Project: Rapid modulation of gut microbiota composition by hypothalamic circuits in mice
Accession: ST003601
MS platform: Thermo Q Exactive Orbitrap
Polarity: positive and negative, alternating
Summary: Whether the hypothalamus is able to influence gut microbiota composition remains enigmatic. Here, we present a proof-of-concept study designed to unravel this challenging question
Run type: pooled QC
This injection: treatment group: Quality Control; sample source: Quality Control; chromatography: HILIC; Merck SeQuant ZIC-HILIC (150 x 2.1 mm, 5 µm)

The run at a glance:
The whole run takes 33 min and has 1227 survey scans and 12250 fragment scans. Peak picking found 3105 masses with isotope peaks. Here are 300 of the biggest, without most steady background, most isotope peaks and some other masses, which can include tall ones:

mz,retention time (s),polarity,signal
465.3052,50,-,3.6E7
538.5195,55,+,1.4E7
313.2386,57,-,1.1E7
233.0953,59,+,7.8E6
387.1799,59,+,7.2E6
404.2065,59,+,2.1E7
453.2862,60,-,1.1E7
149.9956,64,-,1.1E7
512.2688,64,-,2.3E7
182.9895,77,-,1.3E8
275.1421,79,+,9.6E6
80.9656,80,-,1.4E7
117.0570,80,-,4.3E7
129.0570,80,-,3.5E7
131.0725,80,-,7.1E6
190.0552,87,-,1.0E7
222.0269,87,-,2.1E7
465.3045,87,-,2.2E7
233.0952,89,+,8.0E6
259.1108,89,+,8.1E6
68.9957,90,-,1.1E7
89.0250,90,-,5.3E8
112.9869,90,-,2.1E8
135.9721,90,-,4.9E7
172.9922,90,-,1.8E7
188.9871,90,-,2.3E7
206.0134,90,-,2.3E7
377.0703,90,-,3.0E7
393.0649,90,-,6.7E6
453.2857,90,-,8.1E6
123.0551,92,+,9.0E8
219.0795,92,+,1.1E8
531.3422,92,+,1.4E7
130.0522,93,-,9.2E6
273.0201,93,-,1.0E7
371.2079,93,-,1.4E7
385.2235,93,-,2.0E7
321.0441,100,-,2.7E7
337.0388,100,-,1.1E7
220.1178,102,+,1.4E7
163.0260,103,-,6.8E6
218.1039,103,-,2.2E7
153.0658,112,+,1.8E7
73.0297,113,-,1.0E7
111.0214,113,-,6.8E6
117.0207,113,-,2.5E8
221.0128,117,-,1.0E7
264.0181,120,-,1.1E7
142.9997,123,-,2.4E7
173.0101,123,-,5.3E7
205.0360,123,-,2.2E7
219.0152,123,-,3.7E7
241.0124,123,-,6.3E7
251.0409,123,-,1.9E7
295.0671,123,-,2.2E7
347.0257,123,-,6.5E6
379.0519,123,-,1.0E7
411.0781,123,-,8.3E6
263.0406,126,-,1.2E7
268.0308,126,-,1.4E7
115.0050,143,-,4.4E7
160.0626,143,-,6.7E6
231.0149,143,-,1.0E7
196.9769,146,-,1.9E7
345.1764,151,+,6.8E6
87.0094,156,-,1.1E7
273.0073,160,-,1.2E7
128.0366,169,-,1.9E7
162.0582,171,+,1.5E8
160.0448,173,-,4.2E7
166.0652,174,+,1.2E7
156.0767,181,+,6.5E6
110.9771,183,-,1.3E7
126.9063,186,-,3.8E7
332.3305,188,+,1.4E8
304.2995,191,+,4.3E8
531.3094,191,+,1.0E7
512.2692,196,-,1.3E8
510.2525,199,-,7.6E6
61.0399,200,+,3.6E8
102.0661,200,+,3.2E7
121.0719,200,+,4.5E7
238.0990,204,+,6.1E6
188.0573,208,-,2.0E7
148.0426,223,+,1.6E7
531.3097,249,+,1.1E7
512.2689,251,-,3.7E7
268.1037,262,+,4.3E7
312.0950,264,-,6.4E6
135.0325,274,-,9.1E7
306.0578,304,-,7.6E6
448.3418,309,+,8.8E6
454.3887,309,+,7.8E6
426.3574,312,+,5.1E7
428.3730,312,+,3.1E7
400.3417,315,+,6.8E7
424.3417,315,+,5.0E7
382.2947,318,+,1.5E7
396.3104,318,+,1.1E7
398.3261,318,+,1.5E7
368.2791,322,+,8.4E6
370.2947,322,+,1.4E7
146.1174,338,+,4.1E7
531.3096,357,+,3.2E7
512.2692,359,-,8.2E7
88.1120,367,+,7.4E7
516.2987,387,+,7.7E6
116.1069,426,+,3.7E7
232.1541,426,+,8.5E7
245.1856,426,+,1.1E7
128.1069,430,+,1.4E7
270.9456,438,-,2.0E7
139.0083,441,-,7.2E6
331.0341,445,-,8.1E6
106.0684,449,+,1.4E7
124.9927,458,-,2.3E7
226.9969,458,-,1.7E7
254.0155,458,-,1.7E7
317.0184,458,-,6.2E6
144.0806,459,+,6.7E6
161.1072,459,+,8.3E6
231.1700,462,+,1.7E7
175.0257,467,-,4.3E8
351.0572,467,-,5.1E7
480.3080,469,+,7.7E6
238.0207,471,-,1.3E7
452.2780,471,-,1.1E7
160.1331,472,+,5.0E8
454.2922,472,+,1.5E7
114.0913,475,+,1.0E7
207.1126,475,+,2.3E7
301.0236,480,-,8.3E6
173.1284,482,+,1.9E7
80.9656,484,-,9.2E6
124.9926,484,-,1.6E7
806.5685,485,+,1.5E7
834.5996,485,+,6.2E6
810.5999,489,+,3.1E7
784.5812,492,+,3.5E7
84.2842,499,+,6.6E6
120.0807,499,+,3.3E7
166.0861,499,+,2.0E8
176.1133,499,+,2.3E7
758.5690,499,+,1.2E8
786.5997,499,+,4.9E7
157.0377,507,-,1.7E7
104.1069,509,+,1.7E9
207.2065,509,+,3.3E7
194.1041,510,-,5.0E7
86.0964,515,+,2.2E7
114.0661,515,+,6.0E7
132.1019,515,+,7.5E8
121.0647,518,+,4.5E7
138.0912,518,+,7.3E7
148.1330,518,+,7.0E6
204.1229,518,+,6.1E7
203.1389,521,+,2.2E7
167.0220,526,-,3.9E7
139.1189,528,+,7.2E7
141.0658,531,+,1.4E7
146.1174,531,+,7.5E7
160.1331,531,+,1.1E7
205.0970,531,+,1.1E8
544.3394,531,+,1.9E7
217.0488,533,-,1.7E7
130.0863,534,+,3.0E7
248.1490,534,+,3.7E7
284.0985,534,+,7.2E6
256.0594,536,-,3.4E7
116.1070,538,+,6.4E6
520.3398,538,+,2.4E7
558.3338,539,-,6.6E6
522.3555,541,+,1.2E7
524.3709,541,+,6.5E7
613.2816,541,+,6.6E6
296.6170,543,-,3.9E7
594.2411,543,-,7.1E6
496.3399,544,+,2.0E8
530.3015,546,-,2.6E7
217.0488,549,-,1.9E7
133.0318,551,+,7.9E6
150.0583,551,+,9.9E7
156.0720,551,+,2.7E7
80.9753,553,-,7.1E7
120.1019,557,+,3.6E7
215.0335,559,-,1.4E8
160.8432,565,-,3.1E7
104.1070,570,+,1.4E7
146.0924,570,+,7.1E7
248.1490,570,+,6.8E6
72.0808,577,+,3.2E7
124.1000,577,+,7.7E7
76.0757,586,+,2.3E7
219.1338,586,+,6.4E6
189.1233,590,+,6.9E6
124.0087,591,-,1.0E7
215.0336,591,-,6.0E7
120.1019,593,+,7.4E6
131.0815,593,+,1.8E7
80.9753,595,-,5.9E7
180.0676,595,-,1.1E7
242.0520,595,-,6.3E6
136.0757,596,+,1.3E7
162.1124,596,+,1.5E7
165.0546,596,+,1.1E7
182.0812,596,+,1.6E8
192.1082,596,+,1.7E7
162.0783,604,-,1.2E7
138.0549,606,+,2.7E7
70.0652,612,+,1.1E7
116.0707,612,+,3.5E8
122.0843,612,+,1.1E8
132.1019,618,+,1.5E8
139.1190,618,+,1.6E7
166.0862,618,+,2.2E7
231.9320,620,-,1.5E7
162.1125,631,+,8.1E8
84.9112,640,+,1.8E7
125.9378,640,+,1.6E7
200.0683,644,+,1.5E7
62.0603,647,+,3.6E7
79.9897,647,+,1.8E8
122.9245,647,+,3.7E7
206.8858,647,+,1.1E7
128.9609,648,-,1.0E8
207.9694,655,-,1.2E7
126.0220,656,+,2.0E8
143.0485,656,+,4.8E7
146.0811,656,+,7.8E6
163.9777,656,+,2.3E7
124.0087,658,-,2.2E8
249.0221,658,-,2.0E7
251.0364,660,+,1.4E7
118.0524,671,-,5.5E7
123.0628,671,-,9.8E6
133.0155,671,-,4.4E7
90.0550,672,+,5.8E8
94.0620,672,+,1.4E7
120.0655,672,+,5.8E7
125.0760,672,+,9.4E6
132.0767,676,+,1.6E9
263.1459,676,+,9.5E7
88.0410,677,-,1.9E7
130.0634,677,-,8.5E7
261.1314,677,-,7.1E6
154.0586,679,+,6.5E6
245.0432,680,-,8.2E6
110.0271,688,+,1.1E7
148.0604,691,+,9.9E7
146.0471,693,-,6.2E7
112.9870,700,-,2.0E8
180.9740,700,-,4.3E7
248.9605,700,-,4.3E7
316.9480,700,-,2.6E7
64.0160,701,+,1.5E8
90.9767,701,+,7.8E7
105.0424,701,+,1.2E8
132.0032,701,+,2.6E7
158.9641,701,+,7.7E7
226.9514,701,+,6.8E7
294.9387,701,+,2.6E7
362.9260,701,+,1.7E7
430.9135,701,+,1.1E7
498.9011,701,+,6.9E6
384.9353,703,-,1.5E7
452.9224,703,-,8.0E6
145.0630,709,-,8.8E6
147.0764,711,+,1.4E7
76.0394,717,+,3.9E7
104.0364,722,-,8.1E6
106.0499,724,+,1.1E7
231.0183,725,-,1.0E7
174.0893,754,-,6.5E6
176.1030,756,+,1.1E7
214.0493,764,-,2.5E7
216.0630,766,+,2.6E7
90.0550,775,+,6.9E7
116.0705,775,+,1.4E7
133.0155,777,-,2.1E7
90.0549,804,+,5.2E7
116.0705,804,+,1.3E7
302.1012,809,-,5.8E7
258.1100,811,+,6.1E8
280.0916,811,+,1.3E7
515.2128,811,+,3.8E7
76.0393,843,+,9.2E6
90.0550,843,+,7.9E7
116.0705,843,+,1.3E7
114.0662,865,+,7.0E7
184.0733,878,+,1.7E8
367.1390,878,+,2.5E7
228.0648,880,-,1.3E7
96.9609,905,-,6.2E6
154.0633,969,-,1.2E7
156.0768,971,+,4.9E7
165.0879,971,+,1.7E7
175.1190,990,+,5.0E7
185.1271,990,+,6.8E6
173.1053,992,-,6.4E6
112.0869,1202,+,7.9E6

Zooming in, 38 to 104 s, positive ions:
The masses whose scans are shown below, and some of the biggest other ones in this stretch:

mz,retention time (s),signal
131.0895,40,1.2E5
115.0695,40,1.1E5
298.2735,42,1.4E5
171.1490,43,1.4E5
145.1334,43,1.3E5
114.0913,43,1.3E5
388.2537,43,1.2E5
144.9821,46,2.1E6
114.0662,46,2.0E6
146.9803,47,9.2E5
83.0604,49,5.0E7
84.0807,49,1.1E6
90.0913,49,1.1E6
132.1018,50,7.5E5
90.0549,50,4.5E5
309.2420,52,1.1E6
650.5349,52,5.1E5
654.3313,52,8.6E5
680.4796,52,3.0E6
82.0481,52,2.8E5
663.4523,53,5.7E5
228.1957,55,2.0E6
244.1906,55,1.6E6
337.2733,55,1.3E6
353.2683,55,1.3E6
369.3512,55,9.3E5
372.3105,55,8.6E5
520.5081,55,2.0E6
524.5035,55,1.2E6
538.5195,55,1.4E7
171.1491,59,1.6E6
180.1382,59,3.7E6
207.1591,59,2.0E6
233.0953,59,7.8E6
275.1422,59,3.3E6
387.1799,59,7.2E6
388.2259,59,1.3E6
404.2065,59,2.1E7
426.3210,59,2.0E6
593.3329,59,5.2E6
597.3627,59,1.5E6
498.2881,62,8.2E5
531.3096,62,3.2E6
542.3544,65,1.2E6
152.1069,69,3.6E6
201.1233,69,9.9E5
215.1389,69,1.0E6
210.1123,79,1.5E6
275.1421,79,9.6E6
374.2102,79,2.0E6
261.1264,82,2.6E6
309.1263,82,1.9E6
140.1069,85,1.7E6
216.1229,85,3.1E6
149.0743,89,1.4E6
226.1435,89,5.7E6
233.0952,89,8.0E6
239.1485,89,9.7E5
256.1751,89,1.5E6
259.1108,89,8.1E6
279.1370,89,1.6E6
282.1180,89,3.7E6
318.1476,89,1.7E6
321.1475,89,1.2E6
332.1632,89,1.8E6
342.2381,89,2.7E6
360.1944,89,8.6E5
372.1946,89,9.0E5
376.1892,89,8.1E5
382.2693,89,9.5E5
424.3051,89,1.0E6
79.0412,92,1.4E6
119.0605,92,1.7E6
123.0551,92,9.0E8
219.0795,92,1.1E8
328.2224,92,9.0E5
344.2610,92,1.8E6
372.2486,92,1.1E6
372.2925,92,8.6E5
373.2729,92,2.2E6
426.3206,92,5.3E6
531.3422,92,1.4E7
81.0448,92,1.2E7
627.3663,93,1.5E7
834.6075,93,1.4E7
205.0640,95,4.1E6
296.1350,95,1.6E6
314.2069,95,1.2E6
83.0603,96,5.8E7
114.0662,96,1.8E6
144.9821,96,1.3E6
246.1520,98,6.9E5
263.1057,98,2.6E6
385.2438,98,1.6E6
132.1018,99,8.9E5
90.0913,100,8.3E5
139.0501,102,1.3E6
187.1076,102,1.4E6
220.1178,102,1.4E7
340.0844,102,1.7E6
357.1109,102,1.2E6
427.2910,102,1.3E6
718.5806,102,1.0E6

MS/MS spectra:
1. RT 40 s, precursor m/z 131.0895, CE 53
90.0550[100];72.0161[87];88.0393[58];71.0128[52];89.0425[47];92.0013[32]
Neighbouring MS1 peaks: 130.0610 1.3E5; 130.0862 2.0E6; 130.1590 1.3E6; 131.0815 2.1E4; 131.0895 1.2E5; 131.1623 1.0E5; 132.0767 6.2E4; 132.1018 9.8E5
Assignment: Ion C6H12NO2+, likely [M+H]+ of C6H11NO2; structure open. The selected precursor is its M+1 isotope peak. (p = 0.89) The spectrum may be mixed.

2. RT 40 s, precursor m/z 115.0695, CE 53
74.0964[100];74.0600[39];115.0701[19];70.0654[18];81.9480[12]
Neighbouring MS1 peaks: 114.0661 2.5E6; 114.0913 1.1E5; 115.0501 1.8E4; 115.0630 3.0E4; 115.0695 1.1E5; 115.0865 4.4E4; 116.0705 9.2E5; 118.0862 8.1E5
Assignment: Best ion formula, uncertain: C4H8N3O+. The selected precursor is its M+1 isotope peak.

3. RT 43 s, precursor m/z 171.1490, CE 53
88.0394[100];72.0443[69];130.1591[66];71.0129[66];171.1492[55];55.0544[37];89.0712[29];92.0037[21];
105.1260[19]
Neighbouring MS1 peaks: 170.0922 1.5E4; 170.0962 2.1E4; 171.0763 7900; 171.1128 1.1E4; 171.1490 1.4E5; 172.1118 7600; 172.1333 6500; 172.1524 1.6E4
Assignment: Ion formula C9H19N2O+; adduct and structure open. This scan alone may not settle the call. Much of the strong signal is not assigned to this ion.

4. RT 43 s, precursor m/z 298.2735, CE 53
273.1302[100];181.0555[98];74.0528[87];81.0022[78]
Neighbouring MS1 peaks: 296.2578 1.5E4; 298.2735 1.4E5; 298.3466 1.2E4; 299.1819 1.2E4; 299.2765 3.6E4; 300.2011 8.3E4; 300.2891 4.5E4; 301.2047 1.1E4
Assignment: Best ion formula, uncertain: C18H36NO2+. Much of the strong signal is not assigned to this ion.

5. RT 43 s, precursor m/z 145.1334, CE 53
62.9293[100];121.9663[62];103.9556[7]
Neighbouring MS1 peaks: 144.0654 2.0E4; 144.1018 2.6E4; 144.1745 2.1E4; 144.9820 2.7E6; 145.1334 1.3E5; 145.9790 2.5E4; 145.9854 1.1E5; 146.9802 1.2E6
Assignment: Ion formula C7H17N2O+; adduct and structure open. Another ion of the same compound would help confirm this. Much of the strong signal is not assigned to this ion. The spectrum may be mixed.

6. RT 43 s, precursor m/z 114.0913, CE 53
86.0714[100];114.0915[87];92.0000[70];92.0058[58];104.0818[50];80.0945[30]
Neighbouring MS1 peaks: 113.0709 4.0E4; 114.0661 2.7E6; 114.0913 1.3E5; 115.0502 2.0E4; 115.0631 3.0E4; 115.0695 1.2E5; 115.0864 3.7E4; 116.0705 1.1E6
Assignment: Best ion formula, uncertain: C6H12NO+. The spectrum may be mixed.

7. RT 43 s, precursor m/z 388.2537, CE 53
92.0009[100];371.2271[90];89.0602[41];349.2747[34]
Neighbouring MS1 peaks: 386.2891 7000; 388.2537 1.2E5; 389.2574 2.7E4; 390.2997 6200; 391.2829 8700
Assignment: Best ion formula, uncertain: C16H38NO9+. This scan alone may not settle the call. Much of the strong signal is not assigned to this ion.

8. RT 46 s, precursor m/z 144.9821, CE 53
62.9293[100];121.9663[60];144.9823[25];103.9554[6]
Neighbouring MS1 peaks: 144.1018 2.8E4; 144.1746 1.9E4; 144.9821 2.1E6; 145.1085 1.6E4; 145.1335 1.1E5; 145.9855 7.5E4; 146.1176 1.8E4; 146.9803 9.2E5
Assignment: Reads as inorganic or metal-containing ion. (p = 0.80)

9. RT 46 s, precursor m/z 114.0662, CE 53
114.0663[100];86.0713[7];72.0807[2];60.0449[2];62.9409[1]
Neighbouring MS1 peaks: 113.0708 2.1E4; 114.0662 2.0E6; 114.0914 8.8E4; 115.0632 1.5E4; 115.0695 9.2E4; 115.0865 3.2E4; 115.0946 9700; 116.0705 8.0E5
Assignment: Ion C4H8N3O+, likely [M+H]+ of C4H7N3O; structure open. (p = 0.83).
Candidates for C4H7N3O [M+H]+, with the chance of each: Creatinine, CN1CC(=O)NC1=N, p=0.11 | none of these, p=0.89
Peak assignments: 60.0449 C2H6NO+ (loss of C2H2N2) | 86.0713 C3H8N3+ (loss of CO) | 114.0663 C4H8N3O+ (precursor)

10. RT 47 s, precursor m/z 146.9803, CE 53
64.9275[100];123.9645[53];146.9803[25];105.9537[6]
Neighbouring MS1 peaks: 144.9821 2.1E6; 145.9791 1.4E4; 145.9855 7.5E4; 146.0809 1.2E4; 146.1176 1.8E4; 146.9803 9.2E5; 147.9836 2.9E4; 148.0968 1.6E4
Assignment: Reads as inorganic or metal-containing ion. (p = 0.80)

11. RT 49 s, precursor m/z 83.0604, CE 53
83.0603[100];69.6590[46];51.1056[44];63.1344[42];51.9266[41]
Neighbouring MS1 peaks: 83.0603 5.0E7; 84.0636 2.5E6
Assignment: Ion formula C4H7N2+; adduct and structure open. This scan alone may not settle the call. Much of the strong signal is not assigned to this ion.

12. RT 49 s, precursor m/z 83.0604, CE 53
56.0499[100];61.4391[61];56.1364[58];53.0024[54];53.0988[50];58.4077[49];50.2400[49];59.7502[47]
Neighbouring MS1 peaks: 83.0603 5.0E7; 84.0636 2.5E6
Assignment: Ion C4H7N2+, likely [M+H]+ of C4H6N2; structure open. Much of the strong signal is not assigned to this ion.

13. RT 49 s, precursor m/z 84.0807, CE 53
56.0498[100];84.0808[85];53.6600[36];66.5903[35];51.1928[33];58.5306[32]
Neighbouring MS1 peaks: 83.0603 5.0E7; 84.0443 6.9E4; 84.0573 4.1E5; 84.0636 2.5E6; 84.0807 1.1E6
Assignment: Ion formula C5H10N+; adduct and structure open. This scan alone may not settle the call. The spectrum may be mixed.

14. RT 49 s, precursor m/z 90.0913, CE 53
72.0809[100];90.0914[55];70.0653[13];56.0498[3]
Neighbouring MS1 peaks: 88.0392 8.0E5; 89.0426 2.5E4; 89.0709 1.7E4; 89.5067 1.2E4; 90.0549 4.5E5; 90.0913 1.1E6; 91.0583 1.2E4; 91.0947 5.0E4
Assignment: Likely Dimethylethanolamine, CN(C)CCO (C4H11NO, [M+H]+). (p = 0.77). Class: Organonitrogen compounds.
Candidates for C4H11NO [M+H]+, with the chance of each: Dimethylethanolamine, CN(C)CCO, p=0.77 | none of these, p=0.23
Peak assignments: 72.0809 C4H10N+ (loss of H2O) | 90.0914 C4H12NO+ (precursor)

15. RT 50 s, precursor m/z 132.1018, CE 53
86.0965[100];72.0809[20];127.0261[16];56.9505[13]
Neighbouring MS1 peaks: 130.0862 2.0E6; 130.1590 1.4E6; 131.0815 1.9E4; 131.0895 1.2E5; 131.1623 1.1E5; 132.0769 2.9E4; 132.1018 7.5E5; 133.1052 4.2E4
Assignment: Ion C6H14NO2+, likely [M+H]+ of C6H13NO2; structure open. (p = 0.82). Class: Carboxylic acids and derivatives.
Candidates for C6H13NO2 [M+H]+, with the chance of each: Isoleucine, CCC(C)C(N)C(=O)O, p=0.27 | Leucine, CC(C)CC(N)C(=O)O, p=0.03 | none of these, p=0.70
Peak assignments: 72.0809 C4H10N+ (loss of C2H4O2) | 86.0965 C5H12N+ (loss of CH2O2)

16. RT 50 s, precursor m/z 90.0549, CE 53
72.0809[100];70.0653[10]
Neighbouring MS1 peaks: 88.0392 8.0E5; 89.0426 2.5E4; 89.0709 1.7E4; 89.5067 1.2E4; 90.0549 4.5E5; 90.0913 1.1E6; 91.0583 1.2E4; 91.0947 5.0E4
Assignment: Ion formula C3H8NO2+; adduct and structure open. Much of the strong signal is not assigned to this ion. The spectrum may be mixed.

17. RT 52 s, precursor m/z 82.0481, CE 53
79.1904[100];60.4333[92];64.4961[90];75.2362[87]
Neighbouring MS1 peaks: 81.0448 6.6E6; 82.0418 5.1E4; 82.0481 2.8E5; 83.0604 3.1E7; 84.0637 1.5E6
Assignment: Best ion formula, uncertain: C4H5N2+. The selected precursor is its M+1 isotope peak.

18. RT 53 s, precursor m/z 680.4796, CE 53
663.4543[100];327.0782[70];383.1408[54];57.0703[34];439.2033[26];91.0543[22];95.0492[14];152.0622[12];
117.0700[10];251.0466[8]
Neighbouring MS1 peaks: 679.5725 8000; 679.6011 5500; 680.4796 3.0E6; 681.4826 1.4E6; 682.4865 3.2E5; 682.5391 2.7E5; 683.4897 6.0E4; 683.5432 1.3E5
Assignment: Likely Tris(2,4-di-tert-butylphenyl)phosphate, CC(C)(C)c1ccc(OP(=O)(Oc2ccc(C(C)(C)C)cc2C(C)(C)C)Oc2ccc(C(C)(C)C)cc2C(C)(C)C)c(C(C)(C)C)c1 or a close isomer (C42H63O4P, [M+NH4]+). (p = 0.71). Class: Organic phosphoric acids and derivatives.
Candidates for C42H63O4P [M+NH4]+, with the chance of each: Tris(2,4-di-tert-butylphenyl)phosphate, CC(C)(C)c1ccc(OP(=O)(Oc2ccc(C(C)(C)C)cc2C(C)(C)C)Oc2ccc(C(C)(C)C)cc2C(C)(C)C)c(C(C)(C)C)c1, p=0.34 | tris(3,5-ditert-butylphenyl) phosphate, CC(C)(C)c1cc(OP(=O)(Oc2cc(C(C)(C)C)cc(C(C)(C)C)c2)Oc2cc(C(C)(C)C)cc(C(C)(C)C)c2)cc(C(C)(C)C)c1, p=0.06 | tris[4-(2,4,4-trimethylpentan-2-yl)phenyl] phosphate, CC(C)(C)CC(C)(C)c1ccc(OP(=O)(Oc2ccc(C(C)(C)CC(C)(C)C)cc2)Oc2ccc(C(C)(C)CC(C)(C)C)cc2)cc1, p=0.05 | tris(3,4-ditert-butylphenyl) phosphate, CC(C)(C)c1ccc(OP(=O)(Oc2ccc(C(C)(C)C)c(C(C)(C)C)c2)Oc2ccc(C(C)(C)C)c(C(C)(C)C)c2)cc1C(C)(C)C, p=0.03 | none of these, p=0.52
Peak assignments: 57.0703 C4H9+ | 91.0543 C7H7+ | 95.0492 C6H7O+ | 117.0700 C9H9+ | 251.0466 C12H12O4P+ | 327.0782 C18H16O4P+ | 383.1408 C22H24O4P+ | 439.2033 C26H32O4P+ | 663.4543 C42H64O4P+ (loss of NH3)

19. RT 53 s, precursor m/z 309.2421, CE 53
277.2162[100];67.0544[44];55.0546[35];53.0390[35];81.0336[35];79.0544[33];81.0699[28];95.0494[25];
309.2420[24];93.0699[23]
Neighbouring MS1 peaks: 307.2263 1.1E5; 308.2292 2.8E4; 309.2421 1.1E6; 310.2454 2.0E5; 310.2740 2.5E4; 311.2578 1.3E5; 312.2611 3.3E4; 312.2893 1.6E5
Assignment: A weak lead: FA 18:3;O methyl ester, C19H32O3, [M+H]+. (p = 0.61).
Peak assignments: 53.0390 C4H5+ | 55.0546 C4H7+ | 67.0544 C5H7+ | 79.0544 C6H7+ | 81.0336 C5H5O+ | 81.0699 C6H9+ | 93.0699 C7H9+ | 95.0494 C6H7O+ | 277.2162 C18H29O2+ (loss of CH4O) | 309.2420 C19H33O3+ (precursor)

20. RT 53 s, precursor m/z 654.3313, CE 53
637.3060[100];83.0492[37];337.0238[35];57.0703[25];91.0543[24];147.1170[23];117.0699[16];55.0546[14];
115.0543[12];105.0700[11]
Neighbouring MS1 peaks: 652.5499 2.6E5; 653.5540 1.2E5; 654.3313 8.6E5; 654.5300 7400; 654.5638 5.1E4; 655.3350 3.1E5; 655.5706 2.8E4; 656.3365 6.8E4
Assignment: Tentatively CC(C)(C)c1ccc(OP2(=O)OCC3(CO2)COP(=O)(Oc2ccc(C(C)(C)C)cc2C(C)(C)C)OC3)c(C(C)(C)C)c1 (C33H50O8P2, [M+NH4]+). (p = 0.61).
Candidates for C33H50O8P2 [M+NH4]+, with the chance of each: CC(C)(C)c1ccc(OP2(=O)OCC3(CO2)COP(=O)(Oc2ccc(C(C)(C)C)cc2C(C)(C)C)OC3)c(C(C)(C)C)c1, p=0.61 | none of these, p=0.39
Peak assignments: 55.0546 C4H7+ | 57.0703 C4H9+ | 83.0492 C5H7O+ | 91.0543 C7H7+ | 105.0700 C8H9+ | 115.0543 C9H7+ | 117.0699 C9H9+ | 147.1170 C11H15+ | 337.0238 C11H15O8P2+ | 637.3060 C33H51O8P2+ (loss of NH3)

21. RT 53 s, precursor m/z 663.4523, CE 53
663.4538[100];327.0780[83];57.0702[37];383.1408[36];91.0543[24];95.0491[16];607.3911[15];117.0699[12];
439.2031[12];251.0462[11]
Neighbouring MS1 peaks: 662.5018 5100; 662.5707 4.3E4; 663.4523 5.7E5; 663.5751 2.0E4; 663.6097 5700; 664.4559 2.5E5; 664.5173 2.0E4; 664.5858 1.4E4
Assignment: Ion C42H64O4P+, likely [M+H]+ of C42H63O4P; structure open. (p = 0.90).
Candidates for C42H63O4P [M+H]+, with the chance of each: Tris(2,4-di-tert-butylphenyl)phosphate, CC(C)(C)c1ccc(OP(=O)(Oc2ccc(C(C)(C)C)cc2C(C)(C)C)Oc2ccc(C(C)(C)C)cc2C(C)(C)C)c(C(C)(C)C)c1, p=0.24 | tris(3,4-ditert-butylphenyl) phosphate, CC(C)(C)c1ccc(OP(=O)(Oc2ccc(C(C)(C)C)c(C(C)(C)C)c2)Oc2ccc(C(C)(C)C)c(C(C)(C)C)c2)cc1C(C)(C)C, p=0.04 | tris[4-(2,4,4-trimethylpentan-2-yl)phenyl] phosphate, CC(C)(C)CC(C)(C)c1ccc(OP(=O)(Oc2ccc(C(C)(C)CC(C)(C)C)cc2)Oc2ccc(C(C)(C)CC(C)(C)C)cc2)cc1, p=0.04 | tris[2-(2,4,4-trimethylpentan-2-yl)phenyl] phosphate, CC(C)(C)CC(C)(C)c1ccccc1OP(=O)(Oc1ccccc1C(C)(C)CC(C)(C)C)Oc1ccccc1C(C)(C)CC(C)(C)C, p=0.03 | none of these, p=0.65
Peak assignments: 57.0702 C4H9+ | 91.0543 C7H7+ | 95.0491 C6H7O+ | 117.0699 C9H9+ | 251.0462 C12H12O4P+ | 327.0780 C18H16O4P+ | 383.1408 C22H24O4P+ | 439.2031 C26H32O4P+ | 607.3911 C38H56O4P+ (loss of C4H8) | 663.4538 C42H64O4P+ (precursor)

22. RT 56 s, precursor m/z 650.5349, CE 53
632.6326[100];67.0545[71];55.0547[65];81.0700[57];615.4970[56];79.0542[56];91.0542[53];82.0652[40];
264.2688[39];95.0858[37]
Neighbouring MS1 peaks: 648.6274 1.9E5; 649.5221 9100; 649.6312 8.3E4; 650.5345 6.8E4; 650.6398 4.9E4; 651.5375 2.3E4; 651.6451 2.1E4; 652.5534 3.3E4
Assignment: Best ion formula, uncertain: C39H72NO6+. (p = 0.51).
Peak assignments: 55.0547 C4H7+ | 67.0545 C5H7+ | 79.0542 C6H7+ | 81.0700 C6H9+ | 91.0542 C7H7+ | 95.0858 C7H11+ | 264.2688 C18H34N+ | 615.4970 C39H67O5+ (loss of H2O + NH3)

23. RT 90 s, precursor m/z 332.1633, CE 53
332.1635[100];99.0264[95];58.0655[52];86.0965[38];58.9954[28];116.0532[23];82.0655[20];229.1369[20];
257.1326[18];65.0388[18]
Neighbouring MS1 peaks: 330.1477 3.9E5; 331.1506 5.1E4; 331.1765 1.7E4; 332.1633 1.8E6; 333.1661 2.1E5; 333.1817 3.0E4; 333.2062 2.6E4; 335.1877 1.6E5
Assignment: Precursor loses C2H5NO2 to 257.1326. Fragments with one fitting formula: 86.0965 C5H12N+, 82.0655 C5H8N+, 65.0388 C5H5+, 58.0655 C3H8N+. Commonly read as 86.0965 (leucine or isoleucine immonium), though other structures fit. Formula candidates: C14H26N3O4S+ 0.33.

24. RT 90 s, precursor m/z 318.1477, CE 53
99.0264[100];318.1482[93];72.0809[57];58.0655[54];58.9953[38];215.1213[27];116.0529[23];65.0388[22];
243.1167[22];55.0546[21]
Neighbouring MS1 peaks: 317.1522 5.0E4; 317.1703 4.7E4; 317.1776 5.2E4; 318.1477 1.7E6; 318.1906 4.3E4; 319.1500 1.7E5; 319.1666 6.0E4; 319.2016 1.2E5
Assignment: Precursor loses C2H5NO2 to 243.1167. Formula candidates: C13H24N3O4S+ 0.56. Top candidate: [M+H]+ of C13H23N3O4S. Assuming C13H24N3O4S+: assigned ions: 243.1167 C11H19N2O2S+, 215.1213 C10H19N2OS+, 116.0529 C5H10NS+, 99.0264 C5H7S+, 72.0809 C4H10N+, 65.0388 C5H5+, 58.9953 C2H3S+, 58.0655 C3H8N+, 55.0546 C4H7+.

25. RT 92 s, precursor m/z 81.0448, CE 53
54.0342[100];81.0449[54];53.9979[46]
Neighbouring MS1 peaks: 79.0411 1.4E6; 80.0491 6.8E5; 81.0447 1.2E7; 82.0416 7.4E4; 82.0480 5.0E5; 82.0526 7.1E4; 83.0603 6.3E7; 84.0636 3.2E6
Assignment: Ion C4H5N2+, likely [M+H]+ of C4H4N2; structure open. (p = 0.88).
Candidates for C4H4N2 [M+H]+, with the chance of each: Pyrimidine, c1cncnc1, p=0.29 | Pyridazine, c1ccnnc1, p=0.07 | Pyrazine, c1cnccn1, p=0.07 | none of these, p=0.57
Peak assignments: 54.0342 C3H4N+ (loss of HCN) | 81.0449 C4H5N2+ (precursor)

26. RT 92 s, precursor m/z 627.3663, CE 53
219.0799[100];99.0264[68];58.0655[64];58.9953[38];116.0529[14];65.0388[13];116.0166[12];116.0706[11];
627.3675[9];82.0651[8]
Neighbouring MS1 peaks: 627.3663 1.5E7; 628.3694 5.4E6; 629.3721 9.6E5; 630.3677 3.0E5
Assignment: Fragments with one fitting formula: 116.0706 C5H10NO2+, 82.0651 C5H8N+, 65.0388 C5H5+, 58.0655 C3H8N+.

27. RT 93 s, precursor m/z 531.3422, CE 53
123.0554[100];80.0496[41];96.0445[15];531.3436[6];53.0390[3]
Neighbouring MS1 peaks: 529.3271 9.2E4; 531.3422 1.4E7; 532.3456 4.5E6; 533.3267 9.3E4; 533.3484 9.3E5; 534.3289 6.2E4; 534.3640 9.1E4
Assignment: Formula candidates: C30H47N2O6+ 0.72. Assuming C30H47N2O6+: assigned ions: 123.0554 C6H7N2O+, 96.0445 C5H6NO+, 80.0496 C5H6N+.

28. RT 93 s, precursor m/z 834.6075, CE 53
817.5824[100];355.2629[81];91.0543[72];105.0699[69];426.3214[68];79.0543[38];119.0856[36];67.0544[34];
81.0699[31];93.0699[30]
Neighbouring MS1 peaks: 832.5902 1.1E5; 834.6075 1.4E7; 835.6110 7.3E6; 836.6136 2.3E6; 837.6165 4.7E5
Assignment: Likely cholic acid, CC(CCC(=O)O)C1CCC2C3C(O)CC4CC(O)CCC4(C)C3CC(O)C12C or a close isomer (C24H40O5, [2M+NH4]+). (p = 0.87). Class: Steroids and steroid derivatives. Another ion of the same compound would help confirm this.
Peak assignments: 67.0544 C5H7+ | 79.0543 C6H7+ | 81.0699 C6H9+ | 91.0543 C7H7+ | 93.0699 C7H9+ | 105.0699 C8H9+ | 119.0856 C9H11+ | 355.2629 C24H35O2+ | 426.3214 C24H44NO5+ | 817.5824 C48H81O10+ (loss of NH3)

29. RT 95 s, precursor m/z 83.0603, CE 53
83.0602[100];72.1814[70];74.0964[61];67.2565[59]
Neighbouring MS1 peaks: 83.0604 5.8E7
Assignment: Ion formula C4H7N2+; adduct and structure open. This scan alone may not settle the call. Much of the strong signal is not assigned to this ion.

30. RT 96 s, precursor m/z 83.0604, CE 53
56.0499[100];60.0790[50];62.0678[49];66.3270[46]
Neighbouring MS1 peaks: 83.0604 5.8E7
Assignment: Ion C4H7N2+, likely [M+H]+ of C4H6N2; structure open. Much of the strong signal is not assigned to this ion.

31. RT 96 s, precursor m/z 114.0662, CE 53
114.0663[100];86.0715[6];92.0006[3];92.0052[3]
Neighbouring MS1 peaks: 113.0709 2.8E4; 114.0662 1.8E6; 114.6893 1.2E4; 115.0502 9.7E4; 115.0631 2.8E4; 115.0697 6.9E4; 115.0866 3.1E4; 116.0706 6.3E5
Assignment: Ion formula C4H8N3O+; adduct and structure open. This scan alone may not settle the call.

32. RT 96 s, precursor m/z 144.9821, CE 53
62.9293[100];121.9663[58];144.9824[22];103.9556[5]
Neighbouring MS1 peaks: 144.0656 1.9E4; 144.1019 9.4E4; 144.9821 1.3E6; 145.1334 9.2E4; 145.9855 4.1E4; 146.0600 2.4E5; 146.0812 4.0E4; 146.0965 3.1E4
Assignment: Reads as inorganic or metal-containing ion. (p = 0.80)

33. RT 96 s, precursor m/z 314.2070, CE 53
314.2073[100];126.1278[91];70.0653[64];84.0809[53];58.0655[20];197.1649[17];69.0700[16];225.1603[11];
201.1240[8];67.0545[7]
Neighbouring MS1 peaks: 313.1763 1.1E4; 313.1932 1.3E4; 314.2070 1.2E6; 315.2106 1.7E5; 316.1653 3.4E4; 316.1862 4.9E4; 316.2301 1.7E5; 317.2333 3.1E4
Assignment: Formula candidates: C15H28N3O4+ 0.83. Top candidate: [M+H]+ of C15H27N3O4. Assuming C15H28N3O4+: peaks explained: 225.1603 C12H21N2O2+, 201.1240 C9H17N2O3+, 197.1649 C11H21N2O+, 126.1278 C8H16N+, 84.0809 C5H10N+, 70.0653 C4H8N+, 69.0700 C5H9+, 67.0545 C5H7+, 58.0655 C3H8N+.

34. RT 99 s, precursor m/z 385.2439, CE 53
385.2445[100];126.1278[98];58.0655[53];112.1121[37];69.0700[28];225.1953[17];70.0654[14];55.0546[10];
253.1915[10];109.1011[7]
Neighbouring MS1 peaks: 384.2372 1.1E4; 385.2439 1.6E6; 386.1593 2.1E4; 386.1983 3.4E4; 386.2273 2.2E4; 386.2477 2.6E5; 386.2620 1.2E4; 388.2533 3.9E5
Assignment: Fragments with one fitting formula: 126.1278 C8H16N+, 112.1121 C7H14N+, 109.1011 C8H13+, 70.0654 C4H8N+, 69.0700 C5H9+, 58.0655 C3H8N+, 55.0546 C4H7+. Formula candidates: C18H33N4O5+ 0.36.

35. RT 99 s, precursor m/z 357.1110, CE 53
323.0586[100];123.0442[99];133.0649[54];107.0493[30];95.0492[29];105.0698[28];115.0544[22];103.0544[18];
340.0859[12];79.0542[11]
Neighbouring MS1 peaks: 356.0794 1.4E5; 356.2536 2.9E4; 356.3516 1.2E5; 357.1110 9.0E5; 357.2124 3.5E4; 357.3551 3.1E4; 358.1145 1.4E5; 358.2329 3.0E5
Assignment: Ion formula C15H21N2O6S+; adduct and structure open. Another ion of the same compound would help confirm this. (p = 0.93).
Peak assignments: 79.0542 C6H7+ | 95.0492 C6H7O+ | 103.0544 C8H7+ | 105.0698 C8H9+ | 107.0493 C7H7O+ | 115.0544 C9H7+ | 123.0442 C7H7O2+ | 133.0649 C9H9O+ | 340.0859 C15H18NO6S+ (loss of NH3)

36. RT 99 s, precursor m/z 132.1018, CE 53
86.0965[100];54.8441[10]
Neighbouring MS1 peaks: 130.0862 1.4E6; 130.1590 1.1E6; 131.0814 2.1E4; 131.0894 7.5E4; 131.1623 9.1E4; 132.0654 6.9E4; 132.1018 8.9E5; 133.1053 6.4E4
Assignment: Ion C6H14NO2+, likely [M+H]+ of C6H13NO2; structure open. (p = 0.71). Class: Carboxylic acids and derivatives. This scan alone may not settle the call.
Candidates for C6H13NO2 [M+H]+, with the chance of each: Leucine, CC(C)CC(N)C(=O)O, p=0.25 | Isoleucine, CCC(C)C(N)C(=O)O, p=0.05 | none of these, p=0.70
Peak assignments: 86.0965 C5H12N+ (loss of CH2O2)

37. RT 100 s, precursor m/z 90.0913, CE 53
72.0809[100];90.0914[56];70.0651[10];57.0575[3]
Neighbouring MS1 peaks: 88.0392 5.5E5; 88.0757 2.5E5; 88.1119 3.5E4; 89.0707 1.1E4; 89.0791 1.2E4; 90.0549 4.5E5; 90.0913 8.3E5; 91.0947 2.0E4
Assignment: Likely Dimethylethanolamine, CN(C)CCO (C4H11NO, [M+H]+). (p = 0.77).
Candidates for C4H11NO [M+H]+, with the chance of each: Dimethylethanolamine, CN(C)CCO, p=0.77 | none of these, p=0.23
Peak assignments: 72.0809 C4H10N+ (loss of H2O) | 90.0914 C4H12NO+ (precursor)

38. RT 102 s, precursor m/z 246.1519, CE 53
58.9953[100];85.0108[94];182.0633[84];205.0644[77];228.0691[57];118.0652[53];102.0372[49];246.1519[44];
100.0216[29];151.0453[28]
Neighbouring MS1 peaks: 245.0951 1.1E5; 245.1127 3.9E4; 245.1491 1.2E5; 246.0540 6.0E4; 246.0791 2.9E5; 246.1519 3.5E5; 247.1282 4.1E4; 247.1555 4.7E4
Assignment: Tentatively 2-octyl-1,3-thiazolidine-4-carboxylic acid, CCCCCCCCC1NC(C(=O)O)CS1 (C12H23NO2S, [M+H]+). (p = 0.55) The spectrum may be mixed.
Candidates for C12H23NO2S [M+H]+, with the chance of each: 2-octyl-1,3-thiazolidine-4-carboxylic acid, CCCCCCCCC1NC(C(=O)O)CS1, p=0.55 | none of these, p=0.45
Peak assignments: 58.9953 C2H3S+ | 85.0108 C4H5S+ | 100.0216 C4H6NS+ | 102.0372 C4H8NS+ | 118.0652 C8H8N+ | 246.1519 C12H24NO2S+ (precursor)

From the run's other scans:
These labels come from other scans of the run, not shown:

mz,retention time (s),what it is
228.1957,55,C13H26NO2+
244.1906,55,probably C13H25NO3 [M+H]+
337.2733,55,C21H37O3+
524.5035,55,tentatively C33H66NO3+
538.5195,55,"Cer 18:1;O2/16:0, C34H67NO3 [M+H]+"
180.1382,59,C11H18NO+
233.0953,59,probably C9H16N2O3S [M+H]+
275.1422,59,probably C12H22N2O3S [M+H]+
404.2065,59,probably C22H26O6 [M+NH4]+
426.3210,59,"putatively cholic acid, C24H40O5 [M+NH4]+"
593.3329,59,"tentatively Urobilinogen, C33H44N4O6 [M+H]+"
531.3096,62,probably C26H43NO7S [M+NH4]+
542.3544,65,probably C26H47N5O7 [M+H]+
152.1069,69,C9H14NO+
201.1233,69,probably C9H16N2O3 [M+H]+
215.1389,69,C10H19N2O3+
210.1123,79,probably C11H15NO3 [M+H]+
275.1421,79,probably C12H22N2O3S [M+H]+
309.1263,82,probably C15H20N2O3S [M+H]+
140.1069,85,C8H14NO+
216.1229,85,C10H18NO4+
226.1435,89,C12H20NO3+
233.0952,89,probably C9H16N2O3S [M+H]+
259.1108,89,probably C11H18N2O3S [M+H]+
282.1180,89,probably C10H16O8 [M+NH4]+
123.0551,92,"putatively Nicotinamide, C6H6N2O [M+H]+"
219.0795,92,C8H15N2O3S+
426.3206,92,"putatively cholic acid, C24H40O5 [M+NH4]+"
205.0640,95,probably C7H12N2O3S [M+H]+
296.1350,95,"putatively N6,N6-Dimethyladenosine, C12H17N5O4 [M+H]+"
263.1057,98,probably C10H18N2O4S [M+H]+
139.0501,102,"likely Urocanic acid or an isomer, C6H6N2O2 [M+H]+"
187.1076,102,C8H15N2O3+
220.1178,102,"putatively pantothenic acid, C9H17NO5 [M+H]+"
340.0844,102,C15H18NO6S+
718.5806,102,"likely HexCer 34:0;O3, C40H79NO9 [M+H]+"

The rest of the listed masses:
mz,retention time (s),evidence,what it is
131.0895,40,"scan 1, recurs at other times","perhaps an isotope peak of C6H12NO2+ (perhaps background, or a peak's tail)"
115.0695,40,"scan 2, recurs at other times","perhaps an isotope peak of C4H8N3O+ (perhaps background, or a peak's tail)"
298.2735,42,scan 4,tentatively C18H36NO2+ (the spectrum may be mixed)
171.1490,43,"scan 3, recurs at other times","probably C9H19N2O+ (the spectrum may be mixed) (perhaps background, or a peak's tail)"
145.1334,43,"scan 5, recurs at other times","probably C7H17N2O+ (the spectrum may be mixed) (perhaps background, or a peak's tail)"
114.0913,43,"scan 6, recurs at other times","tentatively C6H12NO+ (the spectrum may be mixed) (perhaps background, or a peak's tail)"
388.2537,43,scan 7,tentatively C16H38NO9+ (the spectrum may be mixed)
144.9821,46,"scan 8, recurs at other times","probably an inorganic or metal-containing ion (perhaps background, or a peak's tail)"
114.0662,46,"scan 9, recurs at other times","probably C4H7N3O [M+H]+ (perhaps background, or a peak's tail)"
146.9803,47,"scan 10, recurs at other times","probably an inorganic or metal-containing ion (perhaps background, or a peak's tail)"
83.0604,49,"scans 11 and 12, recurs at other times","probably C4H6N2 [M+H]+ (the spectrum may be mixed) (perhaps background, or a peak's tail)"
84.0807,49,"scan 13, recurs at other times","probably C5H10N+ (the spectrum may be mixed) (perhaps background, or a peak's tail)"
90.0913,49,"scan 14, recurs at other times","likely Dimethylethanolamine, C4H11NO [M+H]+ (perhaps background, or a peak's tail)"
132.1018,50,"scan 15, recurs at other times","probably C6H13NO2 [M+H]+ (perhaps background, or a peak's tail)"
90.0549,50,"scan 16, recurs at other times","probably C3H8NO2+ (the spectrum may be mixed) (perhaps background, or a peak's tail)"
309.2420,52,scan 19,"tentatively FA 18:3;O methyl ester, C19H32O3 [M+H]+"
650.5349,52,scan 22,tentatively C39H72NO6+
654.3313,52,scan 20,"tentatively CC(C)(C)c1ccc(OP2(=O)OCC3(CO2)COP(=O)(Oc2ccc(C(C)(C)C)cc2C(C)(C)C)OC3)c(C(C)(C)C)c1, C33H50O8P2 [M+NH4]+, usually a lab contaminant"
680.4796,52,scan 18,"likely Tris(2,4-di-tert-butylphenyl)phosphate or an isomer, C42H63O4P [M+NH4]+, usually a lab contaminant"
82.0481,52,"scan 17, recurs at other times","perhaps an isotope peak of C4H5N2+ (perhaps background, or a peak's tail)"
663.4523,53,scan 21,probably C42H63O4P [M+H]+
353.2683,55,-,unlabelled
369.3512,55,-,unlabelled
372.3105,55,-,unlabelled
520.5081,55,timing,probably [M+H-H2O]+ of the molecule that gives 538.5195 (Cer 18:1;O2/16:0)
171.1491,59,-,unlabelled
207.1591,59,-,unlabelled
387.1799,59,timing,probably [M+H]+ of the molecule that gives 404.2065 (C22H26O6)
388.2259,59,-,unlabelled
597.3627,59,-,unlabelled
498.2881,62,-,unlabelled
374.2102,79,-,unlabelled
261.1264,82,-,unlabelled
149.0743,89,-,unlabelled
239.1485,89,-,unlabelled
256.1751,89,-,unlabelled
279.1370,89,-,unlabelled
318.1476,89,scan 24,unlabelled
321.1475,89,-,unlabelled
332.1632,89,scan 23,unlabelled
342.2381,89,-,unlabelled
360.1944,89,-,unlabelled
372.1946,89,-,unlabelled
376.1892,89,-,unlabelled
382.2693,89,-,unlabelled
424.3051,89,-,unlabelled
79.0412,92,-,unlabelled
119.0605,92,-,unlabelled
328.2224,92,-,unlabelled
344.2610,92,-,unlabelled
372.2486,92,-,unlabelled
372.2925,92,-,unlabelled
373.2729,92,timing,probably [M+H-2H2O]+ of the molecule that gives 426.3206 (putatively cholic acid)
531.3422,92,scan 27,unlabelled
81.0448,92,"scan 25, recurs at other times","probably C4H4N2 [M+H]+ (perhaps background, or a peak's tail)"
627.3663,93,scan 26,unlabelled
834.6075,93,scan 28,"likely cholic acid or an isomer, C24H40O5 [2M+NH4]+"
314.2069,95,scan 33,unlabelled
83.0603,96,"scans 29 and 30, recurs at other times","probably C4H6N2 [M+H]+ (the spectrum may be mixed) (perhaps background, or a peak's tail)"
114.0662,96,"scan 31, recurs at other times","probably C4H8N3O+ (perhaps background, or a peak's tail)"
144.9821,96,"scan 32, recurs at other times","probably an inorganic or metal-containing ion (perhaps background, or a peak's tail)"
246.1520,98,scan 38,"tentatively 2-octyl-1,3-thiazolidine-4-carboxylic acid, C12H23NO2S [M+H]+ (the spectrum may be mixed)"
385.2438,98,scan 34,unlabelled
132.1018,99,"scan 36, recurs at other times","probably C6H13NO2 [M+H]+ (perhaps background, or a peak's tail)"
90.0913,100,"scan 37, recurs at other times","likely Dimethylethanolamine, C4H11NO [M+H]+ (perhaps background, or a peak's tail)"
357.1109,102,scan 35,probably C15H21N2O6S+
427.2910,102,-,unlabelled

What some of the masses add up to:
- At 55 s, 2 masses probably come from one molecule, Cer 18:1;O2/16:0 (C34H67NO3): 538.5195 [M+H]+ and 520.5081 [M+H-H2O]+.
- At 59 s, 2 masses probably come from one molecule, C22H26O6: 404.2065 [M+NH4]+ and 387.1799 [M+H]+.
- At 92 s, 2 masses probably come from one molecule, putatively cholic acid (C24H40O5): 426.3206 [M+NH4]+ and 373.2729 [M+H-2H2O]+.